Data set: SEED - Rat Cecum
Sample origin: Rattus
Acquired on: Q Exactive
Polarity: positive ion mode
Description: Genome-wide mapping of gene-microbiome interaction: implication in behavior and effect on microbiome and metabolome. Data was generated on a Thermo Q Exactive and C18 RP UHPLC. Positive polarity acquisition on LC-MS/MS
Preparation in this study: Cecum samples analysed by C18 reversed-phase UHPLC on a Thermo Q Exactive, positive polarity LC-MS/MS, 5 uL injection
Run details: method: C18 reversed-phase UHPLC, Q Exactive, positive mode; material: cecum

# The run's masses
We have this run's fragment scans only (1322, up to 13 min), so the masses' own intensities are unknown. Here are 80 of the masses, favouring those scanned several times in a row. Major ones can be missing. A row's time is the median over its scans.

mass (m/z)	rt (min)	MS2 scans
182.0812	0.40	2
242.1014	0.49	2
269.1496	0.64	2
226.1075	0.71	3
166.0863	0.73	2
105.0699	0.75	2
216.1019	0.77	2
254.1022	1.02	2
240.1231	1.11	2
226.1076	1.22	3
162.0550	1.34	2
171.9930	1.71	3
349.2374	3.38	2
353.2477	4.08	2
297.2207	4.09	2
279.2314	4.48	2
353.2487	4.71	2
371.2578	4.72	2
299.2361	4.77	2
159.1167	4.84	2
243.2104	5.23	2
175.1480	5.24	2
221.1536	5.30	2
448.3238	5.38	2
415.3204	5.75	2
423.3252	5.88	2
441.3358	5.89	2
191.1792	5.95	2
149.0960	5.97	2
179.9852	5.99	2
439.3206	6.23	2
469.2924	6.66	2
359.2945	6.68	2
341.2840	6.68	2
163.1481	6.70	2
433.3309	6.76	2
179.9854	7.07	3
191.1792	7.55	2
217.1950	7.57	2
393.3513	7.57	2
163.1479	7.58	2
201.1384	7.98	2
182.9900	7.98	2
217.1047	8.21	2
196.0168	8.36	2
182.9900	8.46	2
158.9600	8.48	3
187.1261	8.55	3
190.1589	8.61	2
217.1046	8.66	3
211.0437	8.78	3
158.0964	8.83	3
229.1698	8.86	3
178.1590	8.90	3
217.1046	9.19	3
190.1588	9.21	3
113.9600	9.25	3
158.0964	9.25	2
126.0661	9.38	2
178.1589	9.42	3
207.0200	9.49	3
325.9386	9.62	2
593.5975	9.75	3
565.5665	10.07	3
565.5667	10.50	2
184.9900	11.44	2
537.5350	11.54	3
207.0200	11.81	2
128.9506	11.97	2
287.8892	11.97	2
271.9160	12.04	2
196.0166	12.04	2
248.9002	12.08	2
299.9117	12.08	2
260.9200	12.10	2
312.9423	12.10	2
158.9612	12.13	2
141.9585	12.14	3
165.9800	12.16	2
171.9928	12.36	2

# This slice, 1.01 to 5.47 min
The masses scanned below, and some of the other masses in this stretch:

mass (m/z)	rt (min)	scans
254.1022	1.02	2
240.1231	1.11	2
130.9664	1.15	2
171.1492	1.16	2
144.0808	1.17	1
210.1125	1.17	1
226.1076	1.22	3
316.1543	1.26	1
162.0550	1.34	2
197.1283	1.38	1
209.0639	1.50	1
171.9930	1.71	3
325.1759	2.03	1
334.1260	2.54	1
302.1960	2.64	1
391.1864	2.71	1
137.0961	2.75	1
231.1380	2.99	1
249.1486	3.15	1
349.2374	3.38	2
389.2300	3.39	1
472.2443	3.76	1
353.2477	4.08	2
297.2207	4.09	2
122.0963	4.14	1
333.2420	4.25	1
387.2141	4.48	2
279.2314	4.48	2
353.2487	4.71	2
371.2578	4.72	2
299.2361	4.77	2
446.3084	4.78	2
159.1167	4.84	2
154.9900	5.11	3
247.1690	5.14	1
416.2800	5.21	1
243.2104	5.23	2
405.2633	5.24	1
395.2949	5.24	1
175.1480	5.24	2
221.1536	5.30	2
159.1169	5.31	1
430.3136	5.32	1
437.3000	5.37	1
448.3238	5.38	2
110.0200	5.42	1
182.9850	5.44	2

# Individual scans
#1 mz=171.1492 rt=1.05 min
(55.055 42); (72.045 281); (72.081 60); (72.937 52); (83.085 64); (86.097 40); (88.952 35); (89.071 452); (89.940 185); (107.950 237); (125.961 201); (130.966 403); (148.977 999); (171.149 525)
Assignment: Best ion formula, uncertain: C9H19N2O+. Some main peaks are unassigned, so the spectrum may be mixed.

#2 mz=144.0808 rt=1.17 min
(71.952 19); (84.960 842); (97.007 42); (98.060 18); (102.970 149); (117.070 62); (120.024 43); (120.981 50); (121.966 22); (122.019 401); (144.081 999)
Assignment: Likely inorganic or metal-containing ion. This scan alone may not settle the call. (p = 0.78)

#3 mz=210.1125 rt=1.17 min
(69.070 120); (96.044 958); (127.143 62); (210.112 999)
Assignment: Ion C11H16NO3+, likely [M+H]+ of C11H15NO3; structure open. (p = 0.90).
Annotated peaks:
  69.070 = C5H9+
  96.044 = C5H6NO+
  210.112 = precursor

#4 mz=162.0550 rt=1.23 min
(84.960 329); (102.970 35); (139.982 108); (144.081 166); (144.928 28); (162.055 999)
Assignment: The ion is C9H8NO2+. This scan alone may not settle the call.

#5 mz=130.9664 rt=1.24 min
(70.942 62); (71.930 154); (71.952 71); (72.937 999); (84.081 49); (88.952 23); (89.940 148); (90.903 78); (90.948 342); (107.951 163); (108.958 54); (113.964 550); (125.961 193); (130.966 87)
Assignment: Likely inorganic or metal-containing ion. (p = 0.80)

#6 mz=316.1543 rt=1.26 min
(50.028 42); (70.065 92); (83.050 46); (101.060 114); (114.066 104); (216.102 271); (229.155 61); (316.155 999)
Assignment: Best ion formula, uncertain: C18H22NO4+. (p = 0.55).
Annotated peaks:
  70.065 = C4H8N+
  83.050 = C5H7O+
  101.060 = C5H9O2+
  216.102 = C13H14NO2+
  316.155 = precursor

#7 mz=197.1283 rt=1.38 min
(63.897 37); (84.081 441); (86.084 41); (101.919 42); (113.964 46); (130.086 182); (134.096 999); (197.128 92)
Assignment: Likely alpha-Amino-1H-pyrrole-1-hexanoic acid, NC(CCCCn1cccc1)C(=O)O (C10H16N2O2, [M+H]+). (p = 0.71).
Annotated peaks:
  84.081 = C5H10N+
  130.086 = C6H12NO2+ from *CCCCC(N)C(=O)O
  134.096 = C9H12N+ loss of CH5NO2
  197.128 = precursor
Ranked candidates for C10H16N2O2 [M+H]+:
  0.71 alpha-Amino-1H-pyrrole-1-hexanoic acid, NC(CCCCn1cccc1)C(=O)O
  0.29 not listed

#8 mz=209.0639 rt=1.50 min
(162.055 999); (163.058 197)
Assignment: Ion C10H10NO4+, likely [M+H]+ of C10H9NO4; structure open. The selected precursor is its M+1 isotope peak. (p = 0.85)

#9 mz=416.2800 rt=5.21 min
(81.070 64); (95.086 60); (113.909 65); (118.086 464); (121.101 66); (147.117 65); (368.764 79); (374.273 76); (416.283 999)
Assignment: Tentative formulas, best first: C25H38NO4+ 0.69. Top candidate: [M+H]+ of C25H37NO4. If C25H38NO4+: fragment formulas: 147.117 C11H15+, 121.101 C9H13+, 118.086 C5H12NO2+, 95.086 C7H11+, 81.070 C6H9+.

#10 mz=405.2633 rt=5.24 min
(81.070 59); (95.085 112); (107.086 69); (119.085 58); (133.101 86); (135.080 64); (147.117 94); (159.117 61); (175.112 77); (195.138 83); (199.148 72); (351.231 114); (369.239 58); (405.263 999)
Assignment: Ion C24H37O5+, likely [M+H]+ of C24H36O5; structure open. (p = 0.77).
Annotated peaks:
  81.070 = C6H9+
  95.085 = C7H11+
  107.086 = C8H11+
  119.085 = C9H11+
  133.101 = C10H13+
  135.080 = C9H11O+
  147.117 = C11H15+
  159.117 = C12H15+
  175.112 = C12H15O+
  195.138 = C12H19O2+
  199.148 = C15H19+
  351.231 = C24H31O2+ loss of 3 H2O
  405.263 = precursor
Ranked candidates for C24H36O5 [M+H]+:
  0.26 2beta,3beta-Dihydroxy-6-oxo-5alpha-chol-7-en-24-oic acid, CC(CCC(=O)O)C1CCC2C3=CC(=O)C4CC(O)C(O)CC4(C)C3CCC21C
  0.07 3alpha-Hydroxy-1,7-dioxo-5beta-cholan-24-oic Acid, CC(CCC(=O)O)C1CCC2C3C(=O)CC4CC(O)CC(=O)C4(C)C3CCC12C
  0.07 6,7-diketolithocholic acid, CC(CCC(=O)O)C1CCC2C3C(=O)C(=O)C4CC(O)CCC4(C)C3CCC12C
  0.05 CC(CCC(=O)O)C1CCC2C3CCC4CC(O)C(=O)C(=O)C4(C)C3CCC12C
  0.55 not listed

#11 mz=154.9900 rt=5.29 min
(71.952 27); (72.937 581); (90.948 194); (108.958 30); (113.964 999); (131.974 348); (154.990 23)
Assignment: Likely inorganic or metal-containing ion. (p = 0.80)

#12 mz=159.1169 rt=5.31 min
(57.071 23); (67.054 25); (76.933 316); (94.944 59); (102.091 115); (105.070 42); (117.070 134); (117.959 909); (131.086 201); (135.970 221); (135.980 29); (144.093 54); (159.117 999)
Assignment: The ion is C12H15+. This scan alone may not settle the call.

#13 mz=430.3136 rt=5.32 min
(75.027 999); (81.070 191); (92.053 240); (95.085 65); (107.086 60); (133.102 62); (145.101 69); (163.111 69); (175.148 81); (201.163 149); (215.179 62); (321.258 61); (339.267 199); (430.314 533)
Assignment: Ion C27H44NOS+, likely [M+H-2H2O]+ of C27H47NO3S; structure open. (p = 0.81).
Annotated peaks:
  75.027 = C3H7S+
  81.070 = C6H9+
  92.053 = C3H10NS+
  95.085 = C7H11+
  107.086 = C8H11+
  133.102 = C10H13+
  145.101 = C11H13+
  163.111 = C11H15O+
  175.148 = C13H19+
  201.163 = C15H21+
  215.179 = C16H23+
  321.258 = C24H33+
  339.267 = C24H35O+ loss of C3H9NS
  430.314 = precursor
Ranked candidates for C27H47NO3S [M+H-2H2O]+:
  0.24 CSCCNC(=O)CCC(C)C1CCC2C3C(O)CC4CC(O)CCC4(C)C3CCC12C
  0.11 CSCCNC(=O)CCC(C)C1CCC2C3CC(O)C4CC(O)CCC4(C)C3CCC12C (in silico)
  0.04 CSCCNC(=O)CCC(C)C1CCC2C3CCC4CC(O)CCC4(C)C3CC(O)C12C
  0.61 not listed

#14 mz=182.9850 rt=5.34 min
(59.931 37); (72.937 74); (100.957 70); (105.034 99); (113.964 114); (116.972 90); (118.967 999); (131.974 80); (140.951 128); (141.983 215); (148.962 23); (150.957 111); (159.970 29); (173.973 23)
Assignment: Likely inorganic or metal-containing ion. (p = 0.80)

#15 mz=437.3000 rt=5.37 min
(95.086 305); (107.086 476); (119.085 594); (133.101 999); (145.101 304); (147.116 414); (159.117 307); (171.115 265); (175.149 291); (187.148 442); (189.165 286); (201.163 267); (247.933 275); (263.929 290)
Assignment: Tentative formulas, best first: C24H41N2O5+ 0.65. Top candidate: [M+H]+ of C24H40N2O5. If C24H41N2O5+: assigned product ions: 201.163 C15H21+, 187.148 C14H19+, 175.149 C13H19+, 159.117 C12H15+, 147.116 C11H15+, 145.101 C11H13+, 133.101 C10H13+, 119.085 C9H11+, 107.086 C8H11+, 95.086 C7H11+.

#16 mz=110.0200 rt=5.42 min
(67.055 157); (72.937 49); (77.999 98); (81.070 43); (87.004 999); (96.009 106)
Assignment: Likely inorganic or metal-containing ion. This scan alone may not settle the call. (p = 0.90)

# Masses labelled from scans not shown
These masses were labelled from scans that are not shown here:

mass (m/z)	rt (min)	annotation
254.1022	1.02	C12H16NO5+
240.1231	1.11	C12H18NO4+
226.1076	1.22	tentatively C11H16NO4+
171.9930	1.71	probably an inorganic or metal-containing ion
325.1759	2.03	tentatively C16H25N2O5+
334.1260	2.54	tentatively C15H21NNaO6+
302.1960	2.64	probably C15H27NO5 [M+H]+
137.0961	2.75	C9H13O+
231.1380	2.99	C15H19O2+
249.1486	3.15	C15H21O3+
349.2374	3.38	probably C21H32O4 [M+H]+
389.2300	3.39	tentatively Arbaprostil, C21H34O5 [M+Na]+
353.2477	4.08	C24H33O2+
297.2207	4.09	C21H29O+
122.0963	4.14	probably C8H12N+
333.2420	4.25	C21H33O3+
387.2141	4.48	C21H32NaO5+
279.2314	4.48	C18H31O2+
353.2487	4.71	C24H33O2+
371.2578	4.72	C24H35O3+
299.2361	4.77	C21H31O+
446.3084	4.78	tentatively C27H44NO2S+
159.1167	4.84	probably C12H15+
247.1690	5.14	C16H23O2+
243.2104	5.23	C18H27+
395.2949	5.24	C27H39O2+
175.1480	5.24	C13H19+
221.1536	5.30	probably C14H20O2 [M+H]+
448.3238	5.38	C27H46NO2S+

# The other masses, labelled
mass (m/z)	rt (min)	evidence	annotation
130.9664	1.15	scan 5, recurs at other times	probably an inorganic or metal-containing ion (perhaps background, or a peak's tail)
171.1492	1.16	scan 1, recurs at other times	tentatively C9H19N2O+ (the spectrum may be mixed) (perhaps background, or a peak's tail)
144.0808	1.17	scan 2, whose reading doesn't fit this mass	not assigned
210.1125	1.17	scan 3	probably C11H15NO3 [M+H]+
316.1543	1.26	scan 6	tentatively C18H22NO4+
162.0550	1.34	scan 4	probably C9H8NO2+
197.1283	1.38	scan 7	likely alpha-Amino-1H-pyrrole-1-hexanoic acid, C10H16N2O2 [M+H]+
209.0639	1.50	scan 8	perhaps an isotope peak of C10H10NO4+
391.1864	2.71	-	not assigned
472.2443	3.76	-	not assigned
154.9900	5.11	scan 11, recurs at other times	probably an inorganic or metal-containing ion (perhaps background, or a peak's tail)
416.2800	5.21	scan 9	not assigned
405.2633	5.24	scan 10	probably C24H36O5 [M+H]+
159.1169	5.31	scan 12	probably C12H15+
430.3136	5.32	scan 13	probably C27H47NO3S [M+H-2H2O]+
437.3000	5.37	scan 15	not assigned
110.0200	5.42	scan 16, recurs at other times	probably an inorganic or metal-containing ion (perhaps background, or a peak's tail)
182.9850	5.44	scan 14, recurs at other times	probably an inorganic or metal-containing ion (perhaps background, or a peak's tail)